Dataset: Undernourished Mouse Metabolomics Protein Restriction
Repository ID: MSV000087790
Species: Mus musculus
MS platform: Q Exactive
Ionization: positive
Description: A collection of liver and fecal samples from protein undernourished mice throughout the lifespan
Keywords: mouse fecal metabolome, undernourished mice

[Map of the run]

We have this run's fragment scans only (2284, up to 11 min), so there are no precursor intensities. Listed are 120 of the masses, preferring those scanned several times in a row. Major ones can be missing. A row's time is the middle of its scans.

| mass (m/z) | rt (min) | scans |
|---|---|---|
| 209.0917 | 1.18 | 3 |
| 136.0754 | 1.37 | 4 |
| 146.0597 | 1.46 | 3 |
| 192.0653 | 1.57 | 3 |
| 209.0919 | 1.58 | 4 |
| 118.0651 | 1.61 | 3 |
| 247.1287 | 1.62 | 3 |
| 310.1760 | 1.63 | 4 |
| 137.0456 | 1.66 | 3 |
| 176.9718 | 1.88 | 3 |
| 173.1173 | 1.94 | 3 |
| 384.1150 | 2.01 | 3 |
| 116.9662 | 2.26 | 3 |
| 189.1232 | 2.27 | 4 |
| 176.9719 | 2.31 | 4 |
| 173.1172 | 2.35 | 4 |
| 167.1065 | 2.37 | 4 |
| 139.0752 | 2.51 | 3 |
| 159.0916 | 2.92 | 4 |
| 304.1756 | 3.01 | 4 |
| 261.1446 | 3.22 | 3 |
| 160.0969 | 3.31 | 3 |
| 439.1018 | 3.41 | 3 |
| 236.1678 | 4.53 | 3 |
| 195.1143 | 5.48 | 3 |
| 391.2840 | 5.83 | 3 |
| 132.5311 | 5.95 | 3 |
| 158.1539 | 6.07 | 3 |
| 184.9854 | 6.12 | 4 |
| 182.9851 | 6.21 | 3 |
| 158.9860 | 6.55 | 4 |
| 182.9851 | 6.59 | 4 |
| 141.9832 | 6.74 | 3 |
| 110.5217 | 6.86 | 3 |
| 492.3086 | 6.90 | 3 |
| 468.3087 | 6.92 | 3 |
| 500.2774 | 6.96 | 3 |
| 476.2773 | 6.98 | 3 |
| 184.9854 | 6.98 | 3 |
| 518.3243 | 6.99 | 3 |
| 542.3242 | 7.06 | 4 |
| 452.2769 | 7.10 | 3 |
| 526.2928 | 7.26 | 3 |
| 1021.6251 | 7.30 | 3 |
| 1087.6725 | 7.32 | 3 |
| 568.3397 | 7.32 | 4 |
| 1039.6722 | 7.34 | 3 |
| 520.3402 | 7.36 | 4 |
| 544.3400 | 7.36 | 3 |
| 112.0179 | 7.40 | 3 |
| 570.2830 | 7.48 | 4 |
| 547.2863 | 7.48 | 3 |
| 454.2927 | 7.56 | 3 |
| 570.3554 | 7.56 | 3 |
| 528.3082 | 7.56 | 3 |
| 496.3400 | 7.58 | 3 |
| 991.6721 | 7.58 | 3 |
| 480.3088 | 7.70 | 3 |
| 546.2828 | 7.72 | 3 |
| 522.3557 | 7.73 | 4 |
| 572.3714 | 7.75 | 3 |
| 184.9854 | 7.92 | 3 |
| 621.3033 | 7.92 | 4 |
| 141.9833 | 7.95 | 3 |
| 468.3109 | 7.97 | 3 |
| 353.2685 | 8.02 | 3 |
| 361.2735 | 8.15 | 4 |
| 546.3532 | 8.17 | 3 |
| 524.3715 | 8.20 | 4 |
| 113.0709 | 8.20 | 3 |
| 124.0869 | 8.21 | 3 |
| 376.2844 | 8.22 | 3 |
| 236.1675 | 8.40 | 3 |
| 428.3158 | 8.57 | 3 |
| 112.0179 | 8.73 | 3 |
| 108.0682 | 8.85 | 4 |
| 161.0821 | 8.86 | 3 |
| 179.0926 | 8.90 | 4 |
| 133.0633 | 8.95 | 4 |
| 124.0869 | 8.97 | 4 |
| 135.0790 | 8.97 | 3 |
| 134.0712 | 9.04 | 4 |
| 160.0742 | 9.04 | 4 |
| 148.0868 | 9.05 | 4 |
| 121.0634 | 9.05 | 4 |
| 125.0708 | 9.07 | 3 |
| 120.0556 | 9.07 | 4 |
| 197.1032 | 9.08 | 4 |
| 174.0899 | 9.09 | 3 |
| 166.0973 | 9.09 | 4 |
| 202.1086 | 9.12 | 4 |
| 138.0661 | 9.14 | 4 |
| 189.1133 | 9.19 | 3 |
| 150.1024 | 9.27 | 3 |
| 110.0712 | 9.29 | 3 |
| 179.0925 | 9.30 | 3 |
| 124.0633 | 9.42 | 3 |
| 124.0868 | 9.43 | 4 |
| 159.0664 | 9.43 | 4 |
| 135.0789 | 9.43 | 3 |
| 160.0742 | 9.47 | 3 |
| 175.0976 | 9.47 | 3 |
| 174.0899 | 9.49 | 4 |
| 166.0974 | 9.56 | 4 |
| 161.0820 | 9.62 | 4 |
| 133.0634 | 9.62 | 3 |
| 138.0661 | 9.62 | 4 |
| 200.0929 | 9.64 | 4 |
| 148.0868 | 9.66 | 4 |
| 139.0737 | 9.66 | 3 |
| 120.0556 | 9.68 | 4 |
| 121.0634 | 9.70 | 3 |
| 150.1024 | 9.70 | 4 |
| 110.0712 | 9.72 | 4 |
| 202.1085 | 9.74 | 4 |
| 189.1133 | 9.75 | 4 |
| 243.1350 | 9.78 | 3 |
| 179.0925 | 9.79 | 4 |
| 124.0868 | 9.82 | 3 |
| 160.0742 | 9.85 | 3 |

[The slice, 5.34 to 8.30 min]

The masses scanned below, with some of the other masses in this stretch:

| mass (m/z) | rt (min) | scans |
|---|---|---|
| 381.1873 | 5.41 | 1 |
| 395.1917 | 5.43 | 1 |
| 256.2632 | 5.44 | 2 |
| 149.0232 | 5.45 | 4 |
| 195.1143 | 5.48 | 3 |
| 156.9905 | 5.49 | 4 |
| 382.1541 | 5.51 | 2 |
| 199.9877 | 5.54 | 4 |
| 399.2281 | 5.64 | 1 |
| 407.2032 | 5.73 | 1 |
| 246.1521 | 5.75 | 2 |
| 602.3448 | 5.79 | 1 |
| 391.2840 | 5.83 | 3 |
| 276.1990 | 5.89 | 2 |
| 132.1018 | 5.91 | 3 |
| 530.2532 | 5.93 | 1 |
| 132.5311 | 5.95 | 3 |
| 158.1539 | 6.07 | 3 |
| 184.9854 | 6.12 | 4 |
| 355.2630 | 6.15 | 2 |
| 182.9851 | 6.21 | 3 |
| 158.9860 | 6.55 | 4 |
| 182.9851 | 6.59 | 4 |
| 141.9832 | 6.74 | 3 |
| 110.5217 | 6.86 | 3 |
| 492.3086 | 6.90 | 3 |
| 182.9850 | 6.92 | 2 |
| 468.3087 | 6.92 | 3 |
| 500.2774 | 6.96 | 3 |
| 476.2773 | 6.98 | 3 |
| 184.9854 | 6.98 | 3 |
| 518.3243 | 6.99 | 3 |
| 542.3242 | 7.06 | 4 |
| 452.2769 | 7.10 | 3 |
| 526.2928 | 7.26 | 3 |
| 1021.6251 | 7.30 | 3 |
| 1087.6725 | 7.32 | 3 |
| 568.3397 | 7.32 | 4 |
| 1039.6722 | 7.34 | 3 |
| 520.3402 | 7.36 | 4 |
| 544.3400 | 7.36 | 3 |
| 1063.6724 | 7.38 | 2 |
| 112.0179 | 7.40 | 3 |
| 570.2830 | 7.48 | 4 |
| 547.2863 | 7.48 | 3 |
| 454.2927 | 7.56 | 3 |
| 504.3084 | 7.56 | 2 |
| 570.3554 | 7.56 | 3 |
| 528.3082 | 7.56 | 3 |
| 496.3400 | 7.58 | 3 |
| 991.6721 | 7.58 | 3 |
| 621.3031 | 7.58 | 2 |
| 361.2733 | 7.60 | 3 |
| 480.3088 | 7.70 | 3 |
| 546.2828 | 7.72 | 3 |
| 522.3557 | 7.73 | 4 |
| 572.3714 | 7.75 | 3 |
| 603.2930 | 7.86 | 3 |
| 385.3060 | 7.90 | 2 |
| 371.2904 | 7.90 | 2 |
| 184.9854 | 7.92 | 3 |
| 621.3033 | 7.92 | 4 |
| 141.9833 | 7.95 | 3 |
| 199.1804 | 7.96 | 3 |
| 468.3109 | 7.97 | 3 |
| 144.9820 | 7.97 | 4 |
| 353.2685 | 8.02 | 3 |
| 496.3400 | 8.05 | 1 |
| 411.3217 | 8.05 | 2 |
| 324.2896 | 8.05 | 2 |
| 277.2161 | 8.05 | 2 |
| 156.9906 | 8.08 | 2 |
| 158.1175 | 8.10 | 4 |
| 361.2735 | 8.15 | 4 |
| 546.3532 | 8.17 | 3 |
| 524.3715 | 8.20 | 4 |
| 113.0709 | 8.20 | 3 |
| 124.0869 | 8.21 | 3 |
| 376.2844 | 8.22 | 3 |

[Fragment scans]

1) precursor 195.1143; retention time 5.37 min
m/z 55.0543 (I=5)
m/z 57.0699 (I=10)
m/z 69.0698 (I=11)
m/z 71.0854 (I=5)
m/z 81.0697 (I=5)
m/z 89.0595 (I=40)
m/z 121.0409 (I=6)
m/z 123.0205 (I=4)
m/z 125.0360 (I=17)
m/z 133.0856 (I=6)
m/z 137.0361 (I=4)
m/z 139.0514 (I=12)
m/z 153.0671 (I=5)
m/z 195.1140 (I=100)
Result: Composition C8H20O3P+; not identified further. (p = 0.90). Likely class: Organic phosphonic acids and derivatives. This scan alone may not settle the call.
Peak formulas, by exact mass: 55.0543 C4H7+; 57.0699 C4H9+; 69.0698 C5H9+; 71.0854 C5H11+; 81.0697 C6H9+; 123.0205 C3H8O3P+ loss of C5H12; 125.0360 C3H10O3P+ loss of C5H10; 137.0361 C4H10O3P+ loss of C4H10; 139.0514 C4H12O3P+ loss of C4H8; 153.0671 C5H14O3P+ loss of C3H6; 195.1140 C8H20O3P+ (precursor)

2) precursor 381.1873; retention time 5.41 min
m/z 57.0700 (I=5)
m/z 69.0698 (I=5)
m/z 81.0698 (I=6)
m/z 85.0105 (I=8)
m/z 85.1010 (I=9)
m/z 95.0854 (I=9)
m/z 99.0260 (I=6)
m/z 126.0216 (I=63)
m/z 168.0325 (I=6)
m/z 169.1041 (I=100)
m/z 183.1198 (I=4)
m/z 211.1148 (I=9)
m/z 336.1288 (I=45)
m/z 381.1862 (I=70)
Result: Neutral losses: C2H7N to 336.1288. Candidate ion formulas, none certain: C16H33N2O4S2+, score 0.89. If right, neutral C16H32N2O4S2, [M+H]+. Assuming C16H33N2O4S2+: fragments: 336.1288 C14H26NO4S2+, 211.1148 C12H19OS+, 183.1198 C11H19S+, 169.1041 C10H17S+, 168.0325 C4H10NO4S+, 126.0216 C2H8NO3S+, 99.0260 C5H7S+, 95.0854 C7H11+, 85.1010 C6H13+, 85.0105 C4H5S+, 81.0698 C6H9+, 69.0698 C5H9+, 57.0700 C4H9+. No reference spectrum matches.

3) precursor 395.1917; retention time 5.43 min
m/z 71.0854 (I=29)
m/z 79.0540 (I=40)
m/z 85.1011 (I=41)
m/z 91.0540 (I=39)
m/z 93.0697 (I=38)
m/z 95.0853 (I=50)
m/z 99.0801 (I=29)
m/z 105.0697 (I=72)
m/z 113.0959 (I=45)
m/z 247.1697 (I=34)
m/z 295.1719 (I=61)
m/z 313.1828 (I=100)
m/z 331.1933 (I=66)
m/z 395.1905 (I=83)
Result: Candidate ion formulas, none certain: C24H25F2N2O+, score 0.88. If right, neutral C24H24F2N2O, [M+H]+. Assuming C24H25F2N2O+: assigned ions: 113.0959 C7H13O+, 105.0697 C8H9+, 99.0801 C6H11O+, 95.0853 C7H11+, 93.0697 C7H9+, 91.0540 C7H7+, 85.1011 C6H13+, 79.0540 C6H7+, 71.0854 C5H11+. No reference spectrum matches.

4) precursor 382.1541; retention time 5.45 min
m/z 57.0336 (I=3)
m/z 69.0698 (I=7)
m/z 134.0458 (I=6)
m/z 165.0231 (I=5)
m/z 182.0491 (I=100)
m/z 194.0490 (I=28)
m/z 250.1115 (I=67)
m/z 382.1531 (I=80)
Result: Likely CSc1nc(NCC=C(C)C)c2ncn(C3OC(CO)C(O)C3O)c2n1 (C16H23N5O4S, [M+H]+). (p = 0.78).
Candidates for C16H23N5O4S [M+H]+, with the chance of each: CSc1nc(NCC=C(C)C)c2ncn(C3OC(CO)C(O)C3O)c2n1, p=0.78; none of these, p=0.22
Peak formulas, by exact mass: 69.0698 C5H9+ (*CC=C(C)C); 134.0458 C5H4N5+; 165.0231 C6H5N4S+; 182.0491 C6H8N5S+; 194.0490 C7H8N5S+; 250.1115 C11H16N5S+ (*n1cnc2c(NCC=C(C)C)nc(SC)nc21); 382.1531 C16H24N5O4S+ (precursor)

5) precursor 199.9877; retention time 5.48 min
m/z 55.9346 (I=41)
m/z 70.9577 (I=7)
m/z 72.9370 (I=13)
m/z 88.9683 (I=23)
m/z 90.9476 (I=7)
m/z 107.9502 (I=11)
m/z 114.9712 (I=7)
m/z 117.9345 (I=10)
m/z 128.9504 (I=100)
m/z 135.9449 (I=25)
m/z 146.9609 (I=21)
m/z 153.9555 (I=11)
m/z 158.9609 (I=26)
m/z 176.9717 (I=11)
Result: Likely inorganic or metal-containing ion. (p = 0.80)

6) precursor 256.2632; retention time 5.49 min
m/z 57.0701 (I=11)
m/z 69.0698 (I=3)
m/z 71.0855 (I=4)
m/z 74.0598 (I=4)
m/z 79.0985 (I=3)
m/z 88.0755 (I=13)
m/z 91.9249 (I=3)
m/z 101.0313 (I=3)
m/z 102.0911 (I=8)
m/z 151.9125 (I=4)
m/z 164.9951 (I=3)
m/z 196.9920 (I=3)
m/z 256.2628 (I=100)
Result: Tentatively Palmitamide, CCCCCCCCCCCCCCCC(N)=O or a related isomer (C16H33NO, [M+H]+). (p = 0.59).
Peak formulas, by exact mass: 57.0701 C4H9+; 69.0698 C5H9+; 71.0855 C5H11+; 74.0598 C3H8NO+; 88.0755 C4H10NO+; 102.0911 C5H12NO+; 256.2628 C16H34NO+ (precursor)

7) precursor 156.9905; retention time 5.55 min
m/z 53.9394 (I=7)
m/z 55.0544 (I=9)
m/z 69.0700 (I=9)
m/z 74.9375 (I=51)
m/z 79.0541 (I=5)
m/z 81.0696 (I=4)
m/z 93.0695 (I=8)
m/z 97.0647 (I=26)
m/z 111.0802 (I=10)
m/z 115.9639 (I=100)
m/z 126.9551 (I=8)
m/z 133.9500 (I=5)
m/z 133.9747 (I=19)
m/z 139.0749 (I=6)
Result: Likely inorganic or metal-containing ion. (p = 0.80)

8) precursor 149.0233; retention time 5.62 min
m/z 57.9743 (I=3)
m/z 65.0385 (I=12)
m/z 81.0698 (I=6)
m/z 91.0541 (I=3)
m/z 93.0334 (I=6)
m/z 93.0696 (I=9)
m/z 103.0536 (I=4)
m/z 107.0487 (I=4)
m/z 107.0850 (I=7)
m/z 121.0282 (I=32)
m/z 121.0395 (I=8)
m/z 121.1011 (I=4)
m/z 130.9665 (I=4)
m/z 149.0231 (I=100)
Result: Composition C8H5O3+; not identified further.

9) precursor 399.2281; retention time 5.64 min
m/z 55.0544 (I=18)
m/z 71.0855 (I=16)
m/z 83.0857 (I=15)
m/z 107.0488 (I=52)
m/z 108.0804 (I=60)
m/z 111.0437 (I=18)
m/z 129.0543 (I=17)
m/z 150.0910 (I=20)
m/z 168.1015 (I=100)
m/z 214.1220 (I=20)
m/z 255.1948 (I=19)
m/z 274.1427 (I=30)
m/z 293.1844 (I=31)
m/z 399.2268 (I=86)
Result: Likely formula C23H30N2O4 ([M+H]+, ion C23H31N2O4+). (p = 0.81).
Peak formulas, by exact mass: 55.0544 C4H7+; 71.0855 C5H11+; 83.0857 C6H11+; 107.0488 C7H7O+; 108.0804 C7H10N+; 111.0437 C6H7O2+; 129.0543 C6H9O3+; 150.0910 C9H12NO+; 168.1015 C9H14NO2+; 214.1220 C14H16NO+; 255.1948 C15H27O3+; 274.1427 C16H20NO3+; 293.1844 C16H25N2O3+; 399.2268 C23H31N2O4+ (precursor)

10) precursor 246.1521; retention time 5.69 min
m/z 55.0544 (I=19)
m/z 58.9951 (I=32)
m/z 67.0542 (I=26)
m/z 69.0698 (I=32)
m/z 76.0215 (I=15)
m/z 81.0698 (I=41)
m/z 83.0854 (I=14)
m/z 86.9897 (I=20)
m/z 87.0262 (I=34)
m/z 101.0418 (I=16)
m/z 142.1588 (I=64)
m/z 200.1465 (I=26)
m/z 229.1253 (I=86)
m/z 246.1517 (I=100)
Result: Likely 2-octyl-1,3-thiazolidine-4-carboxylic acid, CCCCCCCCC1NC(C(=O)O)CS1 (C12H23NO2S, [M+H]+). (p = 0.70). Likely class: Carboxylic acids and derivatives.
Candidates for C12H23NO2S [M+H]+, with the chance of each: 2-octyl-1,3-thiazolidine-4-carboxylic acid, CCCCCCCCC1NC(C(=O)O)CS1, p=0.70; none of these, p=0.30
Peak formulas, by exact mass: 55.0544 C4H7+; 58.9951 C2H3S+; 67.0542 C5H7+; 69.0698 C5H9+; 76.0215 C2H6NS+; 81.0698 C6H9+; 83.0854 C6H11+; 86.9897 C3H3OS+; 87.0262 C4H7S+; 101.0418 C5H9S+; 142.1588 C9H20N+; 200.1465 C11H22NS+ loss of CH2O2; 229.1253 C12H21O2S+ loss of NH3; 246.1517 C12H24NO2S+ (precursor)

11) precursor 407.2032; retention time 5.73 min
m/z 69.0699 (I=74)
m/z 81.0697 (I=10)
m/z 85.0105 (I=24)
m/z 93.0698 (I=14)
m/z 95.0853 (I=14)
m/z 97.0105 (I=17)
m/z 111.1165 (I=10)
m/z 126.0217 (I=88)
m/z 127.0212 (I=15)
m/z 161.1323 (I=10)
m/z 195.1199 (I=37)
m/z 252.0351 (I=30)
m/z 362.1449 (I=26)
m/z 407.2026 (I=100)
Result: Likely formula C18H34N2O4S2 ([M+H]+, ion C18H35N2O4S2+). This scan alone may not settle the call. (p = 0.73).
Peak formulas, by exact mass: 69.0699 C5H9+; 81.0697 C6H9+; 85.0105 C4H5S+; 93.0698 C7H9+; 95.0853 C7H11+; 97.0105 C5H5S+; 111.1165 C8H15+; 126.0217 C2H8NO3S+; 127.0212 C6H7OS+; 161.1323 C12H17+; 195.1199 C12H19S+; 252.0351 C8H14NO4S2+; 362.1449 C16H28NO4S2+ loss of C2H7N; 407.2026 C18H35N2O4S2+ (precursor)

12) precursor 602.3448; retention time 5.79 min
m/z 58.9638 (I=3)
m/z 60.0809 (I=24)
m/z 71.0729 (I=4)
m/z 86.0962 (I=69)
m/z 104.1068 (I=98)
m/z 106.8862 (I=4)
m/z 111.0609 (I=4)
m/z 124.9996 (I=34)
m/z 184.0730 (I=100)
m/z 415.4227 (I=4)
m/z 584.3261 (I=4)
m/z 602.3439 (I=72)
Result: Probably PC 22:4;O, C30H52NO9P, as [M+H]+. (p = 0.76).
Peak formulas, by exact mass: 60.0809 C3H10N+; 86.0962 C5H12N+; 104.1068 C5H14NO+; 124.9996 C2H6O4P+; 184.0730 C5H15NO4P+; 602.3439 C30H53NO9P+ (precursor)

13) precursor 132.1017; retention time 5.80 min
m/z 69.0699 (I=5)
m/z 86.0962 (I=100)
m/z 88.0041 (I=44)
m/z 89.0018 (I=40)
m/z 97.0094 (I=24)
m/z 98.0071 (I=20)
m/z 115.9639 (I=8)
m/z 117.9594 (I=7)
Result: Likely formula C6H13NO2 ([M+H]+, ion C6H14NO2+). Much of the strong signal is not assigned to this ion.

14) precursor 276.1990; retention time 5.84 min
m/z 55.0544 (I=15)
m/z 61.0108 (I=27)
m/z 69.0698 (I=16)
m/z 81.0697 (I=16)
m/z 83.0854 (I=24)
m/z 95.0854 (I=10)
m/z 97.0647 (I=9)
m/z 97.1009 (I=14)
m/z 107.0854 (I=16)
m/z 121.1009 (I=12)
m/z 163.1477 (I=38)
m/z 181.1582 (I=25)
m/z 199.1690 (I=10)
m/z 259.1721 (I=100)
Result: Tentative composition C14H30NO2S+. This scan alone may not settle the call. (p = 0.74).
Candidates for C14H26O2S [M+NH4]+, with the chance of each: CCCCCCCCCC1CC(=O)OCCS1 (in silico), p=0.10; none of these, p=0.90
Peak formulas, by exact mass: 55.0544 C4H7+; 61.0108 C2H5S+; 69.0698 C5H9+; 81.0697 C6H9+; 83.0854 C6H11+; 95.0854 C7H11+; 97.0647 C6H9O+; 97.1009 C7H13+; 107.0854 C8H11+; 121.1009 C9H13+; 163.1477 C12H19+; 181.1582 C12H21O+; 199.1690 C12H23O2+ loss of C2H7NS; 259.1721 C14H27O2S+ loss of NH3

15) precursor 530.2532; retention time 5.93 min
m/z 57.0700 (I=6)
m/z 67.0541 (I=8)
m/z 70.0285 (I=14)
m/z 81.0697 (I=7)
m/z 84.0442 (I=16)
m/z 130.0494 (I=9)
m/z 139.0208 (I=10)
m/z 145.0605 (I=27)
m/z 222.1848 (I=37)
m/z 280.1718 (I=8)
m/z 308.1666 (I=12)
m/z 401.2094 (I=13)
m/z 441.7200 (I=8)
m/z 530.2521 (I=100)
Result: Tentative composition C24H40N3O8S+. Another ion of the same compound would help confirm this. (p = 0.53).
Peak formulas, by exact mass: 57.0700 C4H9+; 67.0541 C5H7+; 70.0285 C3H4NO+; 81.0697 C6H9+; 84.0442 C4H6NO+; 130.0494 C5H8NO3+; 139.0208 C7H7OS+; 145.0605 C5H9N2O3+; 222.1848 C14H24NO+; 280.1718 C16H26NOS+; 308.1666 C17H26NO2S+; 401.2094 C19H33N2O5S+; 530.2521 C24H40N3O8S+ (precursor)

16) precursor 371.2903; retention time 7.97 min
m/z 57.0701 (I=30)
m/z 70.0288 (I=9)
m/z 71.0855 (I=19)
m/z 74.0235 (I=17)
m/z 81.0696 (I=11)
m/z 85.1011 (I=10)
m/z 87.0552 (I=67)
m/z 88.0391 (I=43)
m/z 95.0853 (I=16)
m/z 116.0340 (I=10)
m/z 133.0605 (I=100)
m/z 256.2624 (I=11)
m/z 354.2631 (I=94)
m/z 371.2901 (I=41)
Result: [M+H]+ of C20H38N2O4; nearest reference CCCCCCCCCCCCCCCC(=O)NC(CC(N)=O)C(=O)O, or a close isomer. Chain, branch and double-bond positions are not determined.
Peak formulas, by exact mass: 57.0701 C4H9+; 70.0288 C3H4NO+; 71.0855 C5H11+; 74.0235 C2H4NO2+; 81.0696 C6H9+; 85.1011 C6H13+; 87.0552 C3H7N2O+; 88.0391 C3H6NO2+; 95.0853 C7H11+; 116.0340 C4H6NO3+; 133.0605 C4H9N2O3+; 256.2624 C16H34NO+; 371.2901 C20H39N2O4+ (precursor)

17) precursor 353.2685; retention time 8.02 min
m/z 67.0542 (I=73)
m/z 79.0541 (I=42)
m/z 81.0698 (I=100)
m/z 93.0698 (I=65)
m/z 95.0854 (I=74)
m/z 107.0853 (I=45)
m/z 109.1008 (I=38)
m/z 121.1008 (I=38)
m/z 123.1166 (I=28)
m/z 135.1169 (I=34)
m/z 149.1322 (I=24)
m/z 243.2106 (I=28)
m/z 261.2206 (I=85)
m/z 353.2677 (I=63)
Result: Lipid MG 18:3 (C21H36O4, [M+H]+); chains and positions are not fixed. (p = 0.93).
Peak formulas, by exact mass: 67.0542 C5H7+; 79.0541 C6H7+; 81.0698 C6H9+; 93.0698 C7H9+; 95.0854 C7H11+; 107.0853 C8H11+; 109.1008 C8H13+; 121.1008 C9H13+; 123.1166 C9H15+; 135.1169 C10H15+; 149.1322 C11H17+; 243.2106 C18H27+; 261.2206 C18H29O+ loss of C3H8O3; 353.2677 C21H37O4+ (precursor)

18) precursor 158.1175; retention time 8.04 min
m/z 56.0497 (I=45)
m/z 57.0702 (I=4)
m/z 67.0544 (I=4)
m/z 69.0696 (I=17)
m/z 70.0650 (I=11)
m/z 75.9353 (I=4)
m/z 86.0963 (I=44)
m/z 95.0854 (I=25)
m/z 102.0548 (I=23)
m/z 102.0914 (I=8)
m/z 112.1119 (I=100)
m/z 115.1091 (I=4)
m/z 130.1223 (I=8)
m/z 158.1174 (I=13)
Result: Likely formula C8H15NO2 ([M+H]+, ion C8H16NO2+). (p = 0.85).
Candidates for C8H15NO2 [M+H]+, with the chance of each: 2-(ethenylamino)-4-methylpentanoic acid, C=CNC(CC(C)C)C(=O)O, p=0.13; 2-methyl-4-(2-methylpropyl)-1,3-oxazolidin-5-one, CC(C)CC1NC(C)OC1=O, p=0.04; none of these, p=0.83
Peak formulas, by exact mass: 56.0497 C3H6N+; 57.0702 C4H9+; 67.0544 C5H7+ loss of C3H9NO2; 69.0696 C5H9+ loss of C3H7NO2; 70.0650 C4H8N+ loss of C4H8O2; 86.0963 C5H12N+ loss of C3H4O2; 95.0854 C7H11+ loss of CH5NO2; 102.0548 C4H8NO2+ loss of C4H8; 102.0914 C5H12NO+ loss of C3H4O; 112.1119 C7H14N+ loss of CH2O2; 130.1223 C7H16NO+ loss of CO; 158.1174 C8H16NO2+ (precursor)

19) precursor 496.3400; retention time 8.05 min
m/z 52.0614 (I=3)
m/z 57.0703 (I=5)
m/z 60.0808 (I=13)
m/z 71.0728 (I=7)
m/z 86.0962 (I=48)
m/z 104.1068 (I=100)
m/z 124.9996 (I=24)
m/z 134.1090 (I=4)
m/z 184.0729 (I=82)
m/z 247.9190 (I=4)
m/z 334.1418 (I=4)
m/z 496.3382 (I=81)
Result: [M+H]+ of LPC 16:0, C24H50NO7P (rule-based lipid annotation).
Peak formulas, by exact mass: 57.0703 C4H9+; 60.0808 C3H10N+; 86.0962 C5H12N+; 104.1068 C5H14NO+; 124.9996 C2H6O4P+; 184.0729 C5H15NO4P+; 496.3382 C24H51NO7P+ (precursor)

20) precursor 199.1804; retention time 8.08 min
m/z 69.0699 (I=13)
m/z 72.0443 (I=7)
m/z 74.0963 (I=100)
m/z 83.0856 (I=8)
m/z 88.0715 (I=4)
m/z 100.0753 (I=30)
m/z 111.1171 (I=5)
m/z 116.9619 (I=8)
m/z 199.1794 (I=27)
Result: Likely formula C11H22N2O ([M+H]+, ion C11H23N2O+). (p = 0.95). Likely class: Organic carbonic acids and derivatives.
Candidates for C11H22N2O [M+H]+, with the chance of each: 3-cyclohexyl-1,1-diethylurea, CCN(CC)C(=O)NC1CCCCC1, p=0.20; none of these, p=0.80
Peak formulas, by exact mass: 69.0699 C5H9+; 72.0443 C3H6NO+; 74.0963 C4H12N+; 83.0856 C6H11+; 100.0753 C5H10NO+ loss of C6H13N; 111.1171 C8H15+ loss of C3H8N2O; 199.1794 C11H23N2O+ (precursor)

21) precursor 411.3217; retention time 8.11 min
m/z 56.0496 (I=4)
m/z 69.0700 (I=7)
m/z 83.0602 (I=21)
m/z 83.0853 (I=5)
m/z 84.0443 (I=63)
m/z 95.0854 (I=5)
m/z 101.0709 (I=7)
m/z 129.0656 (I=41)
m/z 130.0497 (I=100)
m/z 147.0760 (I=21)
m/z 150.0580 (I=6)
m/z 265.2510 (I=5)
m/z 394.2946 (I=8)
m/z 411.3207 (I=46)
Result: Likely formula C23H42N2O4 ([M+H]+, ion C23H43N2O4+). (p = 0.99). Likely class: Carboxylic acids and derivatives.
Peak formulas, by exact mass: 56.0496 C3H6N+; 69.0700 C5H9+; 83.0602 C4H7N2+; 83.0853 C6H11+; 84.0443 C4H6NO+; 95.0854 C7H11+; 101.0709 C4H9N2O+; 129.0656 C5H9N2O2+; 130.0497 C5H8NO3+; 147.0760 C5H11N2O3+; 394.2946 C23H40NO4+ loss of NH3; 411.3207 C23H43N2O4+ (precursor)

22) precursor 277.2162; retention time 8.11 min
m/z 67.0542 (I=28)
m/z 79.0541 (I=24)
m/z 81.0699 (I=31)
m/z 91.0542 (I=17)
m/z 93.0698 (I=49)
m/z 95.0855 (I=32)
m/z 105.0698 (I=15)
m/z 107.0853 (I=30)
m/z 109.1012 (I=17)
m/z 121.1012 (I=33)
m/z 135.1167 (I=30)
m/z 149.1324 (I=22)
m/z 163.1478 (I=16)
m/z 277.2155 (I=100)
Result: Composition C18H29O2+; not identified further. (p = 1.00).
Peak formulas, by exact mass: 67.0542 C5H7+; 79.0541 C6H7+; 81.0699 C6H9+; 91.0542 C7H7+; 93.0698 C7H9+; 95.0855 C7H11+; 105.0698 C8H9+; 107.0853 C8H11+; 109.1012 C8H13+; 121.1012 C9H13+; 135.1167 C10H15+; 149.1324 C11H17+; 163.1478 C12H19+; 277.2155 C18H29O2+ (precursor)

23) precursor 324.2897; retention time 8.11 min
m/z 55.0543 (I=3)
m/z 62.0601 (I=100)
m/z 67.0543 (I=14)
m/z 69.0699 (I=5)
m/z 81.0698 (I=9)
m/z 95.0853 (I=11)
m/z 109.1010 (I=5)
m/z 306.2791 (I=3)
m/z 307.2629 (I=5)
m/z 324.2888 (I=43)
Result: Lipid NAE 18:2 (C20H37NO2, [M+H]+); chains and positions are not fixed. (p = 0.99).
Peak formulas, by exact mass: 62.0601 C2H8NO+; 67.0543 C5H7+; 69.0699 C5H9+; 81.0698 C6H9+; 95.0853 C7H11+; 109.1010 C8H13+; 307.2629 C20H35O2+ loss of NH3; 324.2888 C20H38NO2+ (precursor)

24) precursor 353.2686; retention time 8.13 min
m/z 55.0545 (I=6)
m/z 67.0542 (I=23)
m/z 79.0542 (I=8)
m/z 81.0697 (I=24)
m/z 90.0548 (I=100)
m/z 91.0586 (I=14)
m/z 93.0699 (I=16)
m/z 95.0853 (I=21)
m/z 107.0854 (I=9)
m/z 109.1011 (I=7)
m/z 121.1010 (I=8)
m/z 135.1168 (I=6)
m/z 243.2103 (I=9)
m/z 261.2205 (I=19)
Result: Likely formula C21H36O4 ([M+H]+, ion C21H37O4+).

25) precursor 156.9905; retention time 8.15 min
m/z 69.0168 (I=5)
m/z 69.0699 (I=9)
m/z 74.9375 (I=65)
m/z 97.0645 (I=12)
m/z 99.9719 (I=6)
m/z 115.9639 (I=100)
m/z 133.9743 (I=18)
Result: Likely inorganic or metal-containing ion. (p = 0.80)

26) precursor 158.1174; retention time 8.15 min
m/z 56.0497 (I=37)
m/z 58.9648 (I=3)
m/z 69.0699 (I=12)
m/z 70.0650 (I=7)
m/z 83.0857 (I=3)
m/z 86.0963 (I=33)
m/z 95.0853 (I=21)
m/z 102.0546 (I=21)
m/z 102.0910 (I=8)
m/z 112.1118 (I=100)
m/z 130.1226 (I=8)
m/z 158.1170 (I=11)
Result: Likely formula C8H15NO2 ([M+H]+, ion C8H16NO2+). (p = 0.86).
Candidates for C8H15NO2 [M+H]+, with the chance of each: 2-(ethenylamino)-4-methylpentanoic acid, C=CNC(CC(C)C)C(=O)O, p=0.13; 2-methyl-4-(2-methylpropyl)-1,3-oxazolidin-5-one, CC(C)CC1NC(C)OC1=O, p=0.04; none of these, p=0.83
Peak formulas, by exact mass: 56.0497 C3H6N+; 69.0699 C5H9+ loss of C3H7NO2; 70.0650 C4H8N+ loss of C4H8O2; 86.0963 C5H12N+ loss of C3H4O2; 95.0853 C7H11+ loss of CH5NO2; 102.0546 C4H8NO2+ loss of C4H8; 102.0910 C5H12NO+ loss of C3H4O; 112.1118 C7H14N+ loss of CH2O2; 130.1226 C7H16NO+ loss of CO; 158.1170 C8H16NO2+ (precursor)

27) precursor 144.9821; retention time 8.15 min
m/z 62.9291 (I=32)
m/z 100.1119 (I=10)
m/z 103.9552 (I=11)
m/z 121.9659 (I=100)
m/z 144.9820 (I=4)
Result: Likely inorganic or metal-containing ion. (p = 0.80)

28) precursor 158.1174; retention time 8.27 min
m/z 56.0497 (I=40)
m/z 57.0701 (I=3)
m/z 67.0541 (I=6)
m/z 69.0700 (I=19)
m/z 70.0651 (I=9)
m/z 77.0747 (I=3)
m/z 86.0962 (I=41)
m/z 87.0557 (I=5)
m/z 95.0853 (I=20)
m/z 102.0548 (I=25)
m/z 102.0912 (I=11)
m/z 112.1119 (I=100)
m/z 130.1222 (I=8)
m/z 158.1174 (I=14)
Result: Likely formula C8H15NO2 ([M+H]+, ion C8H16NO2+). (p = 0.86).
Candidates for C8H15NO2 [M+H]+, with the chance of each: 2-(ethenylamino)-4-methylpentanoic acid, C=CNC(CC(C)C)C(=O)O, p=0.13; 2-methyl-4-(2-methylpropyl)-1,3-oxazolidin-5-one, CC(C)CC1NC(C)OC1=O, p=0.04; none of these, p=0.83
Peak formulas, by exact mass: 56.0497 C3H6N+; 67.0541 C5H7+ loss of C3H9NO2; 69.0700 C5H9+ loss of C3H7NO2; 70.0651 C4H8N+ loss of C4H8O2; 86.0962 C5H12N+ loss of C3H4O2; 95.0853 C7H11+ loss of CH5NO2; 102.0548 C4H8NO2+ loss of C4H8; 102.0912 C5H12NO+ loss of C3H4O; 112.1119 C7H14N+ loss of CH2O2; 130.1222 C7H16NO+ loss of CO; 158.1174 C8H16NO2+ (precursor)

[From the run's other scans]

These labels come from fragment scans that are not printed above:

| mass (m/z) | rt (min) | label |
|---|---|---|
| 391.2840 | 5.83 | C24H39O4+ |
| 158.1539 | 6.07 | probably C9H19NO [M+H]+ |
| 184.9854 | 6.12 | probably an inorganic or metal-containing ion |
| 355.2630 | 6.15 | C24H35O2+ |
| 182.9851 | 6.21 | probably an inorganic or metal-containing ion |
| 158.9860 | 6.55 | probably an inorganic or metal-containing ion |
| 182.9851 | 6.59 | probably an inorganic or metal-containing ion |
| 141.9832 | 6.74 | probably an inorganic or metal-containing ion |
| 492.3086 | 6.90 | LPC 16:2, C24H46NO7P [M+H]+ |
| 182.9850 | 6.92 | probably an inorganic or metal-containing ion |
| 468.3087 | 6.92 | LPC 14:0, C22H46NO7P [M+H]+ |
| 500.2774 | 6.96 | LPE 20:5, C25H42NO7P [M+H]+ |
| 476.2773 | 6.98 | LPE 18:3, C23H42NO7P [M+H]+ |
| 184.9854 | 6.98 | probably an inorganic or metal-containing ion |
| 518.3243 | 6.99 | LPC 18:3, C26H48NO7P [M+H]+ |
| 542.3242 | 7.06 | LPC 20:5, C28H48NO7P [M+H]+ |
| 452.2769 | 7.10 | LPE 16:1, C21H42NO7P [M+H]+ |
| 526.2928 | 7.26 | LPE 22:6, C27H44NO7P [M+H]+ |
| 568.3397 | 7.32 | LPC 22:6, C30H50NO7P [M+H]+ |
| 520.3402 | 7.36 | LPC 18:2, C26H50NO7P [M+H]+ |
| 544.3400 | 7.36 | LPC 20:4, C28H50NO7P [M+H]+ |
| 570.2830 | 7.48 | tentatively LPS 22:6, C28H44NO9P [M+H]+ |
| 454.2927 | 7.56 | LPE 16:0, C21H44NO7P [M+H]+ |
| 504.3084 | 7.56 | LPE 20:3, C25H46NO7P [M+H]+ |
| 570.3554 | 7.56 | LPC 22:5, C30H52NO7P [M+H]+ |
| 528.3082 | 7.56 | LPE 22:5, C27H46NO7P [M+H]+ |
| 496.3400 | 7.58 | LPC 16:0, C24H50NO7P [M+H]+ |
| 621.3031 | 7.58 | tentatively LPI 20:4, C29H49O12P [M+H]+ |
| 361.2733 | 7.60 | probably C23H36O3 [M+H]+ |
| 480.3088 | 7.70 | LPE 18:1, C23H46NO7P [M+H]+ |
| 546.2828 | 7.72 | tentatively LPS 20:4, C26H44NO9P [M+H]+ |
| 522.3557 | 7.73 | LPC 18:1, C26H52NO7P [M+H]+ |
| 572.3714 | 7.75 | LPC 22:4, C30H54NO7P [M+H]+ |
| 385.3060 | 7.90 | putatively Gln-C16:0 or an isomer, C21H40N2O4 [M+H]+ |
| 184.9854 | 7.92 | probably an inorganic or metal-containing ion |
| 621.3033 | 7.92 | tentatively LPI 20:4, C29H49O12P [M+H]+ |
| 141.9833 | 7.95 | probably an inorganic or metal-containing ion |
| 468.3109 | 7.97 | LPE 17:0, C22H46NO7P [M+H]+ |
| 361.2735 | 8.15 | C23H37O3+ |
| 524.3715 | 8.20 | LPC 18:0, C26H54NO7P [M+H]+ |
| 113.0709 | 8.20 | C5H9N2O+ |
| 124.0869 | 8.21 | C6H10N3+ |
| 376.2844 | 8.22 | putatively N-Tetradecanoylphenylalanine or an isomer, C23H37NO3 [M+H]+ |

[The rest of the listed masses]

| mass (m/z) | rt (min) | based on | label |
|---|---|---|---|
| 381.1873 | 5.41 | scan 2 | no label |
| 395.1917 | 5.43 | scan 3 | no label |
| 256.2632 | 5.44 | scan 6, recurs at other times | tentatively Palmitamide or an isomer, C16H33NO [M+H]+, usually a lab contaminant (perhaps background, or a peak's tail) |
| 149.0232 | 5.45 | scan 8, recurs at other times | probably C8H5O3+ (perhaps background, or a peak's tail) |
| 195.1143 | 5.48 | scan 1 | probably C8H20O3P+ |
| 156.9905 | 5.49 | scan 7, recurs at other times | probably an inorganic or metal-containing ion (perhaps background, or a peak's tail) |
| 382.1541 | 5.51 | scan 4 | likely CSc1nc(NCC=C(C)C)c2ncn(C3OC(CO)C(O)C3O)c2n1, C16H23N5O4S [M+H]+ |
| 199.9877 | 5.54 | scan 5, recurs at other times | probably an inorganic or metal-containing ion (perhaps background, or a peak's tail) |
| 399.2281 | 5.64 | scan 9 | probably C23H30N2O4 [M+H]+ |
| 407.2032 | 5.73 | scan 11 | probably C18H34N2O4S2 [M+H]+ |
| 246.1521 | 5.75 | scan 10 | likely 2-octyl-1,3-thiazolidine-4-carboxylic acid, C12H23NO2S [M+H]+ |
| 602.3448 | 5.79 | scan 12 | likely PC 22:4;O, C30H52NO9P [M+H]+ |
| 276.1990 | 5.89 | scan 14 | tentatively C14H30NO2S+ |
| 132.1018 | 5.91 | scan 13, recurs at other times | probably C6H13NO2 [M+H]+ (the spectrum may be mixed) (perhaps background, or a peak's tail) |
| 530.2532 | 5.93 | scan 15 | tentatively C24H40N3O8S+ |
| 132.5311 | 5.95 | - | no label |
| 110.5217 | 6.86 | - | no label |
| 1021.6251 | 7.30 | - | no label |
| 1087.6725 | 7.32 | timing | probably [2M+H]+ of the molecule that gives 544.3400 (LPC 20:4) |
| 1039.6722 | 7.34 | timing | probably [2M+H]+ of the molecule that gives 520.3402 (LPC 18:2) |
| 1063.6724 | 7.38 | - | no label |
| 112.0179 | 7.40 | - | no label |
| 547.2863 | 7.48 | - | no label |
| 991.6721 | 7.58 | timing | probably [2M+H]+ of the molecule that gives 496.3400 (LPC 16:0) |
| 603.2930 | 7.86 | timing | probably [M+H-H2O]+ of the molecule that gives 621.3033 (tentatively LPI 20:4) |
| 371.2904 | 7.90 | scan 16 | tentatively CCCCCCCCCCCCCCCC(=O)NC(CC(N)=O)C(=O)O or an isomer, C20H38N2O4 [M+H]+ |
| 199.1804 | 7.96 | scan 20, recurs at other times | probably C11H22N2O [M+H]+ (perhaps background, or a peak's tail) |
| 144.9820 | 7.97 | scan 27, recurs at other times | probably an inorganic or metal-containing ion (perhaps background, or a peak's tail) |
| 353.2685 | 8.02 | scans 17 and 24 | MG 18:3, C21H36O4 [M+H]+ |
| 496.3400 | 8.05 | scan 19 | LPC 16:0, C24H50NO7P [M+H]+ |
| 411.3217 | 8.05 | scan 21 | probably C23H42N2O4 [M+H]+ |
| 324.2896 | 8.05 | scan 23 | NAE 18:2, C20H37NO2 [M+H]+ |
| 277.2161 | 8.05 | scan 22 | C18H29O2+ |
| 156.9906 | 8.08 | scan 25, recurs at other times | probably an inorganic or metal-containing ion (perhaps background, or a peak's tail) |
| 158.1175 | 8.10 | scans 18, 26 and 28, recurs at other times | probably C8H15NO2 [M+H]+ (perhaps background, or a peak's tail) |
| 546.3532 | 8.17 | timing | probably [M+Na]+ of the molecule that gives 524.3715 (LPC 18:0) |

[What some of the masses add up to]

- At 7.36 min, 2 masses probably come from one molecule, LPC 18:2 (C26H50NO7P): 520.3402 [M+H]+ and 1039.6722 [2M+H]+.
- At 7.36 min, 2 masses probably come from one molecule, LPC 20:4 (C28H50NO7P): 544.3400 [M+H]+ and 1087.6725 [2M+H]+.
- At 7.58 min, 2 masses probably come from one molecule, LPC 16:0 (C24H50NO7P): 496.3400 [M+H]+ and 991.6721 [2M+H]+.
- At 7.92 min, 2 masses probably come from one molecule, tentatively LPI 20:4 (C29H49O12P): 621.3033 [M+H]+ and 603.2930 [M+H-H2O]+.
- At 8.20 min, 2 masses probably come from one molecule, LPC 18:0 (C26H54NO7P): 524.3715 [M+H]+ and 546.3532 [M+Na]+.